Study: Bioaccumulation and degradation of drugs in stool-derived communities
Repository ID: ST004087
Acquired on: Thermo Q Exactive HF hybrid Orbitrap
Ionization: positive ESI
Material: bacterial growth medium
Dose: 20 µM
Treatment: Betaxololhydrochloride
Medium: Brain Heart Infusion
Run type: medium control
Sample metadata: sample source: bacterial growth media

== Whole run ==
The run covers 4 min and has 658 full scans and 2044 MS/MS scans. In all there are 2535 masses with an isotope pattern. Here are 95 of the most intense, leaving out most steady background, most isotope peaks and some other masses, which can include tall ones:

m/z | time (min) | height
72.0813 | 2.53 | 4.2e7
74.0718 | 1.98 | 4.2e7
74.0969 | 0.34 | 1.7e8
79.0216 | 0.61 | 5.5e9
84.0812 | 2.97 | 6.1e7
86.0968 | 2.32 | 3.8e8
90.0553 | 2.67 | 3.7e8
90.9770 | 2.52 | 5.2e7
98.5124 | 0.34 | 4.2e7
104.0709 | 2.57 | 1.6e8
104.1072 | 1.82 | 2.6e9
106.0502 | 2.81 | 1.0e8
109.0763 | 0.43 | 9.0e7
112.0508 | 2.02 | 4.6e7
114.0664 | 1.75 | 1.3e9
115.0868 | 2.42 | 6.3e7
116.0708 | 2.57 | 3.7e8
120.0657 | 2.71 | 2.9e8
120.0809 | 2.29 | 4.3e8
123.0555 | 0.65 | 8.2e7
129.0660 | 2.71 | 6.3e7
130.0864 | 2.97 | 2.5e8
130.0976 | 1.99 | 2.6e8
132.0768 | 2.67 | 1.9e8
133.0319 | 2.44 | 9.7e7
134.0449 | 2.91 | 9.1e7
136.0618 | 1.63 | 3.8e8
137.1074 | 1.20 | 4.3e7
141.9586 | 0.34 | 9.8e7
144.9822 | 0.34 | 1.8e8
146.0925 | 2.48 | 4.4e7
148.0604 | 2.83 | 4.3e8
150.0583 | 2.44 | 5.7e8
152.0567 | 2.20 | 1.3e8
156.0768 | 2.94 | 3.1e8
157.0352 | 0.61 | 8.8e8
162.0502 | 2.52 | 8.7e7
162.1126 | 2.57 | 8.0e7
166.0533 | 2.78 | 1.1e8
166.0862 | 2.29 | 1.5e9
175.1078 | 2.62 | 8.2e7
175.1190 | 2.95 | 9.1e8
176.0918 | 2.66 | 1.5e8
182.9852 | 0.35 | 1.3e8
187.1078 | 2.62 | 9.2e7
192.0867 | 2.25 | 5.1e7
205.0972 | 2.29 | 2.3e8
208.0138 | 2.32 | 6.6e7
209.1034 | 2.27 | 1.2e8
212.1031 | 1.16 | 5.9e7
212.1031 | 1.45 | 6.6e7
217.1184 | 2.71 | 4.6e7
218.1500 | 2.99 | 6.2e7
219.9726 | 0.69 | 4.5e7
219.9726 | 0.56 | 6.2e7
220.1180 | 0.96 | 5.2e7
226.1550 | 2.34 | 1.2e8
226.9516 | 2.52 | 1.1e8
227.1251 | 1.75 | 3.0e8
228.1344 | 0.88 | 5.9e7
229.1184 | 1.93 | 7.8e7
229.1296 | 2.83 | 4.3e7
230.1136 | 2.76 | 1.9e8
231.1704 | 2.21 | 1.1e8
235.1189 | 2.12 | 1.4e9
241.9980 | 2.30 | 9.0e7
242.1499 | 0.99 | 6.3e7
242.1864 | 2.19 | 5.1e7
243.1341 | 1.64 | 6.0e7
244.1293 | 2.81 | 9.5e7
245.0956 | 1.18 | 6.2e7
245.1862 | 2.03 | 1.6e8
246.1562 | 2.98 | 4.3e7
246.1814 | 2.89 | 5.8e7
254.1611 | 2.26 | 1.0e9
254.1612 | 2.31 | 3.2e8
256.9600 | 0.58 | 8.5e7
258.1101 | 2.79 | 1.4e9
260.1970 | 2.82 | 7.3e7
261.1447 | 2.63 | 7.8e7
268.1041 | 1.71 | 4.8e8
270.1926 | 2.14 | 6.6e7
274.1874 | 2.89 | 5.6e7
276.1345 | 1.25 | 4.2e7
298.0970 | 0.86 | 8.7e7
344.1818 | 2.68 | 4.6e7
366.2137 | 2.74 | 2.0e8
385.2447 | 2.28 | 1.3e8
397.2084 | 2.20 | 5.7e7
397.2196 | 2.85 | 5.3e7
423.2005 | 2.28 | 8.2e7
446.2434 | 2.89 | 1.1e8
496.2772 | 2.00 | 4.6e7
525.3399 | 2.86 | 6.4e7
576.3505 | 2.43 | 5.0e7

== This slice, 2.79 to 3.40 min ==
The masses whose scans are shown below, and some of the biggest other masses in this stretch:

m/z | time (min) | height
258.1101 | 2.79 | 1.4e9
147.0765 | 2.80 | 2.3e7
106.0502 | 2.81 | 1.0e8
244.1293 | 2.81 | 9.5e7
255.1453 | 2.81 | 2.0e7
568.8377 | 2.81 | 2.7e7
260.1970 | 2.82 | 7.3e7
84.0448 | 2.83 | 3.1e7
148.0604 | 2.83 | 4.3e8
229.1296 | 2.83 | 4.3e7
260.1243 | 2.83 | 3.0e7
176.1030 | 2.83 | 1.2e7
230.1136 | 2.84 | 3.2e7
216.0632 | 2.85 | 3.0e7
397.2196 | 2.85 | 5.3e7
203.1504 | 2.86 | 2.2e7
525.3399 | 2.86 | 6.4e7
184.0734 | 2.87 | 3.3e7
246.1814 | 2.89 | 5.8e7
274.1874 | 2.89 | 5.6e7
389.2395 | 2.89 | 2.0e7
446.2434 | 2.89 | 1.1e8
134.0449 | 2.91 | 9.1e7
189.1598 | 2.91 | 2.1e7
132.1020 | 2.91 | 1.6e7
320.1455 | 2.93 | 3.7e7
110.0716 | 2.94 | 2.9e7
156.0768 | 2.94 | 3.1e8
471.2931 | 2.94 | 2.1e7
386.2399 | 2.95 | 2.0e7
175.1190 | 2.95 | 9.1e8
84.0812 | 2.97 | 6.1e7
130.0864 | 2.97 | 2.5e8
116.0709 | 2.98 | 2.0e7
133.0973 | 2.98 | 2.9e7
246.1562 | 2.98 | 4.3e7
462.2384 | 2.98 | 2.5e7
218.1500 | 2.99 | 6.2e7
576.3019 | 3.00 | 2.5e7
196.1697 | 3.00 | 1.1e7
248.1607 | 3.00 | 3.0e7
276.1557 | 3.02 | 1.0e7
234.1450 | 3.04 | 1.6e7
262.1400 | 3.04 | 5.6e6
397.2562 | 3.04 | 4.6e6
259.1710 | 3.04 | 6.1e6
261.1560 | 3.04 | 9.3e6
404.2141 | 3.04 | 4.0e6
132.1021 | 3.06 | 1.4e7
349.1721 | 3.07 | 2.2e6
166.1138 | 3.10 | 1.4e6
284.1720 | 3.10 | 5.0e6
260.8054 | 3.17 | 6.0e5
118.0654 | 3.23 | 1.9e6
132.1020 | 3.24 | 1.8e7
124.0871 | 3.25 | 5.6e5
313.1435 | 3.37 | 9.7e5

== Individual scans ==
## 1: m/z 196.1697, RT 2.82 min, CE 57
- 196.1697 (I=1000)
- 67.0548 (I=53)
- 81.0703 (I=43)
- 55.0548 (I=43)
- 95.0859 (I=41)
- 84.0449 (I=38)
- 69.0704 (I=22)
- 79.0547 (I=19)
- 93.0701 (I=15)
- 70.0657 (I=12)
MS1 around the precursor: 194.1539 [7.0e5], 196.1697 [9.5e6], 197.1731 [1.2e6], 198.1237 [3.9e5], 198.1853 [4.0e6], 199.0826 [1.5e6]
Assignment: Composition C12H22NO+; not identified further. Confidence 1.00.
Assigned peaks: m/z 196.1697 precursor; m/z 95.0859 C7H11+; m/z 93.0701 C7H9+; m/z 84.0449 C4H6NO+; m/z 81.0703 C6H9+; m/z 79.0547 C6H7+; m/z 70.0657 C4H8N+; m/z 69.0704 C5H9+; m/z 67.0548 C5H7+; m/z 55.0548 C4H7+

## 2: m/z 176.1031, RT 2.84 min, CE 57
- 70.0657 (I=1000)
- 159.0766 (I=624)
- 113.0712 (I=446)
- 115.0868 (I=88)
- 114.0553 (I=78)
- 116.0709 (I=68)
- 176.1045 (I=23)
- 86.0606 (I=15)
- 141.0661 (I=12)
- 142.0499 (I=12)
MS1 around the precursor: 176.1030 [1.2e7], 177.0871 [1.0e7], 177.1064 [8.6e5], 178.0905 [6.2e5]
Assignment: C6H13N3O3, seen as [M+H]+. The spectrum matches Citrulline, NC(=O)NCCCC(N)C(=O)O (MSI level 2). Belongs to Organic acids and derivatives > Carboxylic acids and derivatives.
Assigned peaks: m/z 176.1045 precursor; m/z 159.0766 C6H11N2O3+ (loss of NH3); m/z 116.0709 C5H10NO2+ from *CCCC(N)C(=O)O; m/z 115.0868 C5H11N2O+ (loss of CH3NO2); m/z 114.0553 C5H8NO2+ (loss of CH6N2O); m/z 113.0712 C5H9N2O+ (loss of CH5NO2); m/z 70.0657 C4H8N+

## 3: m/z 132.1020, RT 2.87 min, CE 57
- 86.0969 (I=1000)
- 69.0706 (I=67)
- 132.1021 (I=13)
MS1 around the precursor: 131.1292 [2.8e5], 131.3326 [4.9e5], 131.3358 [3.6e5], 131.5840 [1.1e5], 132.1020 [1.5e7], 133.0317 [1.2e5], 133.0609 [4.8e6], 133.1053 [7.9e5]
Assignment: Composition C6H14NO2+; not identified further. Confidence 1.00. Likely class: Carboxylic acids and derivatives. May be an in-source fragment.
Assigned peaks: m/z 132.1021 precursor; m/z 86.0969 C5H12N+ (loss of CH2O2); m/z 69.0706 C5H9+ (loss of CH5NO2)

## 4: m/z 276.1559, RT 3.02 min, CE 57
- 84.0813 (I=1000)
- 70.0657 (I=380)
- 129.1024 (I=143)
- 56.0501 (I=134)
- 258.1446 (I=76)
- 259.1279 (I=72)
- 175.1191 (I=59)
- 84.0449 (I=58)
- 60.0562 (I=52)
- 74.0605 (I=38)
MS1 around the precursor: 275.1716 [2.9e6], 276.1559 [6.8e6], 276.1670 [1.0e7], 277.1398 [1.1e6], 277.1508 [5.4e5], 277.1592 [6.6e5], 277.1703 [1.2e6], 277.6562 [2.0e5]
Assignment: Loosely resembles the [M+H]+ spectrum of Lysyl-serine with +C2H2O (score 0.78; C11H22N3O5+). Tentative formulas, best first: C11H22N3O5+, score 0.94. If right, neutral C11H21N3O5, [M+H]+. If C11H22N3O5+: assigned ions: 258.1446 C11H20N3O4+, 129.1024 C6H13N2O+, 84.0813 C5H10N+, 84.0449 C4H6NO+, 70.0657 C4H8N+, 56.0501 C3H6N+. The spectrum may be mixed.

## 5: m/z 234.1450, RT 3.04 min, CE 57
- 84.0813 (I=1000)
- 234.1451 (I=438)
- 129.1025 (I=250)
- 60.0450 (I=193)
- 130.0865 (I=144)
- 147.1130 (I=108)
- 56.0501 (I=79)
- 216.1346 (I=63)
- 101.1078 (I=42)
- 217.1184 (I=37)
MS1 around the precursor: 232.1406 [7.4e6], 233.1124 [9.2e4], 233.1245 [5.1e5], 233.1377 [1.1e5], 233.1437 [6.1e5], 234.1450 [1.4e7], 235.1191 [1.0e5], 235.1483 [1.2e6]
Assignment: [M+H]+ of C9H19N3O4; probably Seryl-lysine, NCCCCC(NC(=O)C(N)CO)C(=O)O or a near isomer. Confidence 0.78. Likely class: Carboxylic acids and derivatives.
Assigned peaks: m/z 234.1451 precursor; m/z 216.1346 C9H18N3O3+ (loss of H2O); m/z 147.1130 C6H15N2O2+ (loss of C3H5NO2); m/z 130.0865 C6H12NO2+; m/z 129.1025 C6H13N2O+; m/z 101.1078 C5H13N2+; m/z 84.0813 C5H10N+; m/z 60.0450 C2H6NO+; m/z 56.0501 C3H6N+

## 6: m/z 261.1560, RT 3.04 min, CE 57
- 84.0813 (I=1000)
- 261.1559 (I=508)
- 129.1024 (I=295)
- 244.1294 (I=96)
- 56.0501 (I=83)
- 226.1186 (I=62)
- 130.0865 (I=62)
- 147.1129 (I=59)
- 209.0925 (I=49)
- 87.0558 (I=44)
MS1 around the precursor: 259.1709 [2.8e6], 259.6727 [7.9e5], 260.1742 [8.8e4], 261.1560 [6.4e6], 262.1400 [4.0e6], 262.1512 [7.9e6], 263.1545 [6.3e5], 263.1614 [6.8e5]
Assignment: Tentatively Asparaginyl-Lysine, NCCCCC(NC(=O)C(N)CC(N)=O)C(=O)O or a related isomer (C10H20N4O4, [M+H]+). Confidence 0.66. Likely class: Carboxylic acids and derivatives.
Assigned peaks: m/z 261.1559 precursor; m/z 244.1294 C10H18N3O4+ (loss of NH3); m/z 226.1186 C10H16N3O3+ (loss of H2O + NH3); m/z 147.1129 C6H15N2O2+; m/z 130.0865 C6H12NO2+; m/z 129.1024 C6H13N2O+; m/z 87.0558 C3H7N2O+; m/z 84.0813 C5H10N+; m/z 56.0501 C3H6N+

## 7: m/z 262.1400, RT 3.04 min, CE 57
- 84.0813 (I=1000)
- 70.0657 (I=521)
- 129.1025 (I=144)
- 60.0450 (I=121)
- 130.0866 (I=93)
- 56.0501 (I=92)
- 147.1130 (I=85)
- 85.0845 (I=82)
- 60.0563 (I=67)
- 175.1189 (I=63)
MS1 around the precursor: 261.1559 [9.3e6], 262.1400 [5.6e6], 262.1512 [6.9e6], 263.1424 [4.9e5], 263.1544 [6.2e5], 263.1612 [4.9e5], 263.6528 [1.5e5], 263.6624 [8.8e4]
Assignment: Tentatively Alpha-Aspartyl-lysine, NCCCCC(NC(=O)C(N)CC(=O)O)C(=O)O or a related isomer (C10H19N3O5, [M+H]+). Confidence 0.67. Likely class: Carboxylic acids and derivatives. The spectrum may be mixed.
Assigned peaks: m/z 147.1130 C6H15N2O2+; m/z 130.0866 C6H12NO2+; m/z 129.1025 C6H13N2O+; m/z 84.0813 C5H10N+; m/z 70.0657 C4H8N+; m/z 60.0450 C2H6NO+; m/z 56.0501 C3H6N+

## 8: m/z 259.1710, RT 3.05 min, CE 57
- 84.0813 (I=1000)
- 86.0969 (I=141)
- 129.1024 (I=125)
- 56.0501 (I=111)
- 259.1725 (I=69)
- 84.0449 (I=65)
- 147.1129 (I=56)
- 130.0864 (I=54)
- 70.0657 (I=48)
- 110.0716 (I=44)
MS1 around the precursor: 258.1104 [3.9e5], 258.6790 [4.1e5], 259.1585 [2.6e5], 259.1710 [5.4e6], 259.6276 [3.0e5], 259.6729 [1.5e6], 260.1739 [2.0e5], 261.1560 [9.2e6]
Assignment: Reads as multiply charged ion. This ion alone may not settle the call. Confidence 0.90.

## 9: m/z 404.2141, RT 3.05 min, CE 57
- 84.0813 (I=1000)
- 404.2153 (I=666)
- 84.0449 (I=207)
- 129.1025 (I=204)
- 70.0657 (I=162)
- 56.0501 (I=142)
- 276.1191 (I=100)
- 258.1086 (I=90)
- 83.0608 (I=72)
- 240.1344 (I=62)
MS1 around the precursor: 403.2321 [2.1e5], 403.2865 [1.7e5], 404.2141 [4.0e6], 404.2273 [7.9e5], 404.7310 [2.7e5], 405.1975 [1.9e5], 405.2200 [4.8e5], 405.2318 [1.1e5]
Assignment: Tentatively Lys-Gln-Glu, NCCCCC(N)C(=O)NC(CCC(N)=O)C(=O)NC(CCC(=O)O)C(=O)O or a related isomer (C16H29N5O7, [M+H]+). Confidence 0.55.
Assigned peaks: m/z 404.2153 precursor; m/z 276.1191 C10H18N3O6+; m/z 258.1086 C10H16N3O5+; m/z 240.1344 C11H18N3O3+; m/z 129.1025 C6H13N2O+; m/z 84.0813 C5H10N+; m/z 84.0449 C4H6NO+; m/z 83.0608 C4H7N2+; m/z 70.0657 C4H8N+; m/z 56.0501 C3H6N+

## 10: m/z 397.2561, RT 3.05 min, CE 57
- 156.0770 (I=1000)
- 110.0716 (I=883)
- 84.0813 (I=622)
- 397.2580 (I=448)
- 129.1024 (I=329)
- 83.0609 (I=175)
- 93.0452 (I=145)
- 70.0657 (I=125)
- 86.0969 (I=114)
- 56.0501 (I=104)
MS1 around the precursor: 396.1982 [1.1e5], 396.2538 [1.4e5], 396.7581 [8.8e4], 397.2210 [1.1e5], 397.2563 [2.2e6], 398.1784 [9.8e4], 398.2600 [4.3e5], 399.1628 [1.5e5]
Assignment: Tentatively CC(C)CC(NC(=O)C(Cc1cnc[nH]1)NC(=O)C(N)CCCCN)C(=O)O or a related isomer (C18H32N6O4, [M+H]+). Confidence 0.52. Likely class: Polypeptides.
Assigned peaks: m/z 397.2580 precursor; m/z 156.0770 C6H10N3O2+; m/z 129.1024 C6H13N2O+; m/z 110.0716 C5H8N3+; m/z 93.0452 C5H5N2+; m/z 86.0969 C5H12N+; m/z 84.0813 C5H10N+; m/z 83.0609 C4H7N2+; m/z 70.0657 C4H8N+; m/z 56.0501 C3H6N+

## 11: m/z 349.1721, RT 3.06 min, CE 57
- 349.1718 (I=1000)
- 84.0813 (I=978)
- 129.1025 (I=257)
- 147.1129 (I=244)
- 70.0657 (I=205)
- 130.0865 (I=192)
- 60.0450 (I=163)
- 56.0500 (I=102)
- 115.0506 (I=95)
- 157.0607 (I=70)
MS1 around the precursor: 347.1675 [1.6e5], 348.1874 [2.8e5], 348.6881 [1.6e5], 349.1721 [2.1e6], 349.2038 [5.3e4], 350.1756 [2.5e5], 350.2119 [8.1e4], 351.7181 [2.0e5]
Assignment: Tentatively aspartylseryllysine, NCCCCC(NC(=O)C(CO)NC(=O)C(N)CC(=O)O)C(=O)O or a related isomer (C13H24N4O7, [M+H]+). Confidence 0.52. Likely class: Polypeptides.
Assigned peaks: m/z 349.1718 precursor; m/z 157.0607 C6H9N2O3+; m/z 147.1129 C6H15N2O2+; m/z 130.0865 C6H12NO2+; m/z 129.1025 C6H13N2O+; m/z 115.0506 C4H7N2O2+; m/z 84.0813 C5H10N+; m/z 70.0657 C4H8N+; m/z 60.0450 C2H6NO+; m/z 56.0500 C3H6N+

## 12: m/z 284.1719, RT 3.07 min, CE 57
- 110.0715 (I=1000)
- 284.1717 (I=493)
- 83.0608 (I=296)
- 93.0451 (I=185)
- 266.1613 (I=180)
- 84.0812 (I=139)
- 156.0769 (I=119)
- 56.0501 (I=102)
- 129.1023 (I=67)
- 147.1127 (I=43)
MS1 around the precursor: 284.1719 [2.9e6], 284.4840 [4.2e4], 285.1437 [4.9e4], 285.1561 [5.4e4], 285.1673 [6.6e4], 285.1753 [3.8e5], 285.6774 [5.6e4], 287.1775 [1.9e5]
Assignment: Tentatively Histidinyl-Lysine, NCCCCC(NC(=O)C(N)Cc1c[nH]cn1)C(=O)O or a related isomer (C12H21N5O3, [M+H]+). Confidence 0.51. Likely class: Carboxylic acids and derivatives.
Candidates for C12H21N5O3 [M+H]+, with the chance of each: 33% Histidinyl-Lysine, NCCCCC(NC(=O)C(N)Cc1c[nH]cn1)C(=O)O; 14% lysylhistidine, NCCCCC(N)C(=O)NC(Cc1cnc[nH]1)C(=O)O; 53% other
Assigned peaks: m/z 284.1717 precursor; m/z 266.1613 C12H20N5O2+ (loss of H2O); m/z 156.0769 C6H10N3O2+; m/z 147.1127 C6H15N2O2+; m/z 129.1023 C6H13N2O+; m/z 110.0715 C5H8N3+; m/z 93.0451 C5H5N2+; m/z 84.0812 C5H10N+; m/z 83.0608 C4H7N2+; m/z 56.0501 C3H6N+

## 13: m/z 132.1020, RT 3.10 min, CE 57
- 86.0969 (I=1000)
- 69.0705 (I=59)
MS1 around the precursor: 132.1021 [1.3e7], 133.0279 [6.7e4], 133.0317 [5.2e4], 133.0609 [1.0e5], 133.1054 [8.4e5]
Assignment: Tentatively Isoleucine, CCC(C)C(N)C(=O)O or a related isomer (C6H13NO2, [M+H]+). Confidence 0.53. Likely class: Carboxylic acids and derivatives.
Assigned peaks: m/z 86.0969 C5H12N+ (loss of CH2O2); m/z 69.0705 C5H9+ (loss of CH5NO2)

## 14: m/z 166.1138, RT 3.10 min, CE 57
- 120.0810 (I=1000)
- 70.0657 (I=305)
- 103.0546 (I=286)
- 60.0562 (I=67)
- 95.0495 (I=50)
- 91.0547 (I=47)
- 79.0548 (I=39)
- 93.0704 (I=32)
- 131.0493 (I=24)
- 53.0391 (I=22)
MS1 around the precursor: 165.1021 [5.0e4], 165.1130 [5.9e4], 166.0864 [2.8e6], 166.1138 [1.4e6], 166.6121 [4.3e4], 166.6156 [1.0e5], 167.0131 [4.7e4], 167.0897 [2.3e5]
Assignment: Unassigned. The spectrum may be mixed.

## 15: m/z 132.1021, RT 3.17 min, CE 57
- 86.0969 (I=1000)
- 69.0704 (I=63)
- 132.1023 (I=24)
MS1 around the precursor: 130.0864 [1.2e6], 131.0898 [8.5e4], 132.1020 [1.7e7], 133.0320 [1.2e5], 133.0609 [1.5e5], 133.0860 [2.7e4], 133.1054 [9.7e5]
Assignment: Tentatively Isoleucine, CCC(C)C(N)C(=O)O or a related isomer (C6H13NO2, [M+H]+). Confidence 0.53. Likely class: Carboxylic acids and derivatives.
Assigned peaks: m/z 132.1023 precursor; m/z 86.0969 C5H12N+ (loss of CH2O2); m/z 69.0704 C5H9+ (loss of CH5NO2)

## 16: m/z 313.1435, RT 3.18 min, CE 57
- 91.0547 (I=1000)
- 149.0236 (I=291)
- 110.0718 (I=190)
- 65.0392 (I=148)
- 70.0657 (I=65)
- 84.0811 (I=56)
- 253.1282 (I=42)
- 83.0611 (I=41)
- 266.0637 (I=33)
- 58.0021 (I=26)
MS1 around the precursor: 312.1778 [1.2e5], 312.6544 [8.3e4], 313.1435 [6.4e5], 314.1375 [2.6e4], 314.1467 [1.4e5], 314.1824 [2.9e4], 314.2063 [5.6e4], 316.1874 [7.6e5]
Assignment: [M+H]+ of C19H20O4; probably Benzyl butyl phthalate, CCCCOC(=O)c1ccccc1C(=O)OCc1ccccc1 or a near isomer. Confidence 0.82. Likely class: Benzene and substituted derivatives.
Assigned peaks: m/z 149.0236 C8H5O3+; m/z 91.0547 C7H7+; m/z 65.0392 C5H5+

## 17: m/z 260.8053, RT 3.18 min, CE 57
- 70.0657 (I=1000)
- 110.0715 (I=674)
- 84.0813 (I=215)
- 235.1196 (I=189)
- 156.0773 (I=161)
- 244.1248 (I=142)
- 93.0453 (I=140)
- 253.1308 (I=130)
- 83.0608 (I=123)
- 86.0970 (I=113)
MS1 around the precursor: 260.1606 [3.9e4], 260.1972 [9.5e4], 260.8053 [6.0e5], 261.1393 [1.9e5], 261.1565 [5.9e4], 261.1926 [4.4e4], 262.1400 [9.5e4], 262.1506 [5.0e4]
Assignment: Unassigned.

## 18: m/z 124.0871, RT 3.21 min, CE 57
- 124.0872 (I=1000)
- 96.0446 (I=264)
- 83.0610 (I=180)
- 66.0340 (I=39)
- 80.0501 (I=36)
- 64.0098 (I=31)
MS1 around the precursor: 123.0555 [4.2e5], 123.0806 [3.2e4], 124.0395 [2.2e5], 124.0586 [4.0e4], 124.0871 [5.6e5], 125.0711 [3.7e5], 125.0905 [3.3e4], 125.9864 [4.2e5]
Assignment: Ion formula probably C6H10N3+.

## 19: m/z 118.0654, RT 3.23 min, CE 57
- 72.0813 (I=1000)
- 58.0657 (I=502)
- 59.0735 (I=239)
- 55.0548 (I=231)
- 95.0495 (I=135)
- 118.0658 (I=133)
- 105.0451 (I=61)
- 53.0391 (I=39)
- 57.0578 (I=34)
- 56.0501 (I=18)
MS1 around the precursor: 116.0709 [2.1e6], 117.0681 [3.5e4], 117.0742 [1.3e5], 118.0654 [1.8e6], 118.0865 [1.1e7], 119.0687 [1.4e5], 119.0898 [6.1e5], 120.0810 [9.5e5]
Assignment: Composition C8H8N+; not identified further. The spectrum may be mixed.

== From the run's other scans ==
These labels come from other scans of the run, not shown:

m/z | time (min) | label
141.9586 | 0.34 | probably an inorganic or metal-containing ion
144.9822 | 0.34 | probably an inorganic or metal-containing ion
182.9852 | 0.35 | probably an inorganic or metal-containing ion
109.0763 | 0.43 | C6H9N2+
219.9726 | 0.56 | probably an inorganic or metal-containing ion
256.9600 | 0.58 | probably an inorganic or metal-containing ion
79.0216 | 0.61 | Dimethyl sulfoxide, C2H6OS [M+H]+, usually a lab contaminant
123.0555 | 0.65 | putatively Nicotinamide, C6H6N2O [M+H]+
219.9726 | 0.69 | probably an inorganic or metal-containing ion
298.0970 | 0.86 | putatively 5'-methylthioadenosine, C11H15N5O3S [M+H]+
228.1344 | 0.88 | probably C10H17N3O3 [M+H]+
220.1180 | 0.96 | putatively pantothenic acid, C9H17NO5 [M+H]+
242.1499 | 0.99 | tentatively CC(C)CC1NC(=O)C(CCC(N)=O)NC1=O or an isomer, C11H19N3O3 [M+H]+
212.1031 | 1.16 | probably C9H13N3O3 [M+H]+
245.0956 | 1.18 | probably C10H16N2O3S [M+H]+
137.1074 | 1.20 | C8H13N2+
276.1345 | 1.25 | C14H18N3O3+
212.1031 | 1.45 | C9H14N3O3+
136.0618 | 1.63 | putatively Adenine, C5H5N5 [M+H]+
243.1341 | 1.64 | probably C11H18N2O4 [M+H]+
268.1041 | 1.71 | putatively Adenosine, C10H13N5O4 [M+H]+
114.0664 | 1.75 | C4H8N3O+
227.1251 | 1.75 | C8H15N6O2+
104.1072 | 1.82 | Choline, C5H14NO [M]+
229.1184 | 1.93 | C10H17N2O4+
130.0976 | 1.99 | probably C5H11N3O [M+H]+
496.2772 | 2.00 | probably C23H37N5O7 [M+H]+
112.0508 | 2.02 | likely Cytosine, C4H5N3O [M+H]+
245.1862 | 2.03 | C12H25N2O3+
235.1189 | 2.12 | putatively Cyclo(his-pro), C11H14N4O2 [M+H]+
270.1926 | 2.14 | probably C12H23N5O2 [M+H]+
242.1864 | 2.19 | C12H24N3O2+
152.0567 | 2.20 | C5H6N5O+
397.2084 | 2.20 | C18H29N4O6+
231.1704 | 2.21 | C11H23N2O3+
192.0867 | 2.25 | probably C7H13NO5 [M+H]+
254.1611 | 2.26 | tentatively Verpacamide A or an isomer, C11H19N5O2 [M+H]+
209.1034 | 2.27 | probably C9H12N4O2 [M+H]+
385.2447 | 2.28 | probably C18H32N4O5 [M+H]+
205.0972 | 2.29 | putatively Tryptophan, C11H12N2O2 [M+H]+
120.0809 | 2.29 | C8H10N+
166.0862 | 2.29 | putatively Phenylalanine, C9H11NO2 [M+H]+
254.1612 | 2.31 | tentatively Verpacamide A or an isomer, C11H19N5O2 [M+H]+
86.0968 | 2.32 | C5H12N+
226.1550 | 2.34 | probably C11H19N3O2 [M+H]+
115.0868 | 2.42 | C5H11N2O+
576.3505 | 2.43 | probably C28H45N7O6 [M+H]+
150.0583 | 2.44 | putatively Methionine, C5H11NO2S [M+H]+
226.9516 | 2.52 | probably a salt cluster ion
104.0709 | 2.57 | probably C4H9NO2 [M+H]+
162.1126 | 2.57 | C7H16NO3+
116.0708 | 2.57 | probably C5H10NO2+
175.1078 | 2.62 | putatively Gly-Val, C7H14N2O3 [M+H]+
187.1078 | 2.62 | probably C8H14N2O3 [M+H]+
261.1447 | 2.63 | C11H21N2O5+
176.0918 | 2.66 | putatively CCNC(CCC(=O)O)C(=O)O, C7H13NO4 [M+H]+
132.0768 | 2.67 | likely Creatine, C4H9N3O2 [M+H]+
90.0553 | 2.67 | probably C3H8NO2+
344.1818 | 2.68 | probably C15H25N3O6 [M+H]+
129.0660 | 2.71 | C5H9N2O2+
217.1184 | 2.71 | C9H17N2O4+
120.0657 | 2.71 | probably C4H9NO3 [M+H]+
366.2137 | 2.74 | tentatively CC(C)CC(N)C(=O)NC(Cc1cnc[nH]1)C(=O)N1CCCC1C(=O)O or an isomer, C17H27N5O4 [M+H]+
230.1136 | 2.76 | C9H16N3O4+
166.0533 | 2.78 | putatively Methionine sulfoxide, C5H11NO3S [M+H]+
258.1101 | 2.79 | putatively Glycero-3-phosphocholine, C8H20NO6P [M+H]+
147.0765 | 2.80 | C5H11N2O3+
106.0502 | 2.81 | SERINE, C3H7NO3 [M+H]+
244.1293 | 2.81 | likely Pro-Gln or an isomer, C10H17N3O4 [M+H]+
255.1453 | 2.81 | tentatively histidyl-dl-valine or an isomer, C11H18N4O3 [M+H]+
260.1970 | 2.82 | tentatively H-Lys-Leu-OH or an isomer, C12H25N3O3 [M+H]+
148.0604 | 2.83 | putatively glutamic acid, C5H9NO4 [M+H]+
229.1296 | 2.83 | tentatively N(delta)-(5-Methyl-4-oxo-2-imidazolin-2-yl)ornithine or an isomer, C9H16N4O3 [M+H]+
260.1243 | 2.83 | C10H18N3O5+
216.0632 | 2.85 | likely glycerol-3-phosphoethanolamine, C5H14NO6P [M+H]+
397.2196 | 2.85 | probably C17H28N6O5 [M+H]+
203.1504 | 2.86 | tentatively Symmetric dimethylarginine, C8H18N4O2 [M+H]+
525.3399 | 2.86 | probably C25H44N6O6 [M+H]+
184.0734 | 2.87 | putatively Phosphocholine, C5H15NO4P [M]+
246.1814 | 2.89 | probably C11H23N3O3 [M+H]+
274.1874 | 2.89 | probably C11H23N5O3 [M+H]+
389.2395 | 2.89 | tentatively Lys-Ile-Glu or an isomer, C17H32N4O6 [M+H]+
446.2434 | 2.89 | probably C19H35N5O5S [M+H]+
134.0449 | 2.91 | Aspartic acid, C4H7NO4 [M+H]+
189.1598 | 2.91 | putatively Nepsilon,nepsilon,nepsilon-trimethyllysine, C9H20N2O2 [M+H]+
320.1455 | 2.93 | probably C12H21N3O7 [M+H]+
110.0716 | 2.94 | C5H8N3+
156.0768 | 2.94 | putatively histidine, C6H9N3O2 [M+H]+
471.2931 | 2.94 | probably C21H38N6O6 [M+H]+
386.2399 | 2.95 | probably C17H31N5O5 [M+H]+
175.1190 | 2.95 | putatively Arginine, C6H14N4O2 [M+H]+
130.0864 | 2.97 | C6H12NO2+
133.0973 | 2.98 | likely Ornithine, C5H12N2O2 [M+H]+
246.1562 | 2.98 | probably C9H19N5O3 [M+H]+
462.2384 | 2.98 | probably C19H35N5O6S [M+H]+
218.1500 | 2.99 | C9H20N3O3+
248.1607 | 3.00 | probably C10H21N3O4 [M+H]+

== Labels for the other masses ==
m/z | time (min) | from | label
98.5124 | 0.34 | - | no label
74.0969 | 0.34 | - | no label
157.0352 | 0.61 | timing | probably [2M+H]+ of the molecule that gives 79.0216 (Dimethyl sulfoxide), usually a lab contaminant
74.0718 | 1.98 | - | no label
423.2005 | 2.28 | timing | probably [M+K]+ of the molecule that gives 385.2447 (C18H32N4O5)
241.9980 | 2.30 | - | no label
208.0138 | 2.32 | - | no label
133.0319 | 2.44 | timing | probably [M+H-NH3]+ of the molecule that gives 150.0583 (putatively Methionine)
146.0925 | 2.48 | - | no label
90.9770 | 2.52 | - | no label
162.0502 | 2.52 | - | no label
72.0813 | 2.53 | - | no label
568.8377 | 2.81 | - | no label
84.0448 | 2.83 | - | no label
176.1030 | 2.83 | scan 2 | putatively Citrulline, C6H13N3O3 [M+H]+
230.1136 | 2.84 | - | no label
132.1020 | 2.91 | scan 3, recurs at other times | C6H14NO2+ (perhaps background, or a peak's tail)
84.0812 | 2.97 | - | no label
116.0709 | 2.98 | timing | probably [M+H-NH3]+ of the molecule that gives 133.0973 (likely Ornithine)
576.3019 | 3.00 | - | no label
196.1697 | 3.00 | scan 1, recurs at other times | C12H22NO+ (perhaps background, or a peak's tail)
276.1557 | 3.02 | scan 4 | no label
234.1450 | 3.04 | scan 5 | likely Seryl-lysine or an isomer, C9H19N3O4 [M+H]+
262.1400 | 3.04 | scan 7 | tentatively Alpha-Aspartyl-lysine or an isomer, C10H19N3O5 [M+H]+ (the spectrum may be mixed)
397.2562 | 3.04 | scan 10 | tentatively CC(C)CC(NC(=O)C(Cc1cnc[nH]1)NC(=O)C(N)CCCCN)C(=O)O or an isomer, C18H32N6O4 [M+H]+
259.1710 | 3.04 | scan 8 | probably a multiply charged ion
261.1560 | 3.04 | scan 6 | tentatively Asparaginyl-Lysine or an isomer, C10H20N4O4 [M+H]+
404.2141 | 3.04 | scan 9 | tentatively Lys-Gln-Glu or an isomer, C16H29N5O7 [M+H]+
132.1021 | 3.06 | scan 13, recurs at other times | tentatively Isoleucine or an isomer, C6H13NO2 [M+H]+ (perhaps background, or a peak's tail)
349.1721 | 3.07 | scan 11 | tentatively aspartylseryllysine or an isomer, C13H24N4O7 [M+H]+
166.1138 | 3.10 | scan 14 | no label
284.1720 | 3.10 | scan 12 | tentatively Histidinyl-Lysine or an isomer, C12H21N5O3 [M+H]+
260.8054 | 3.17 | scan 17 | no label
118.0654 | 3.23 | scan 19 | probably C8H8N+ (the spectrum may be mixed)
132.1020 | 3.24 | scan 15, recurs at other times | tentatively Isoleucine or an isomer, C6H13NO2 [M+H]+ (perhaps background, or a peak's tail)
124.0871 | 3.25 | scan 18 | tentatively C6H10N3+
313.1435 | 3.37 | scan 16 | likely Benzyl butyl phthalate or an isomer, C19H20O4 [M+H]+, usually a lab contaminant

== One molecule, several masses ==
- At 0.61 min, 2 masses probably come from one molecule, Dimethyl sulfoxide (C2H6OS), usually a lab contaminant: 79.0216 [M+H]+ and 157.0352 [2M+H]+.
- At 2.28 min, 2 masses probably come from one molecule, C18H32N4O5: 385.2447 [M+H]+ and 423.2005 [M+K]+.
- At 2.44 min, 2 masses probably come from one molecule, putatively Methionine (C5H11NO2S): 150.0583 [M+H]+ and 133.0319 [M+H-NH3]+.
- At 2.98 min, 2 masses probably come from one molecule, likely Ornithine (C5H12N2O2): 133.0973 [M+H]+ and 116.0709 [M+H-NH3]+.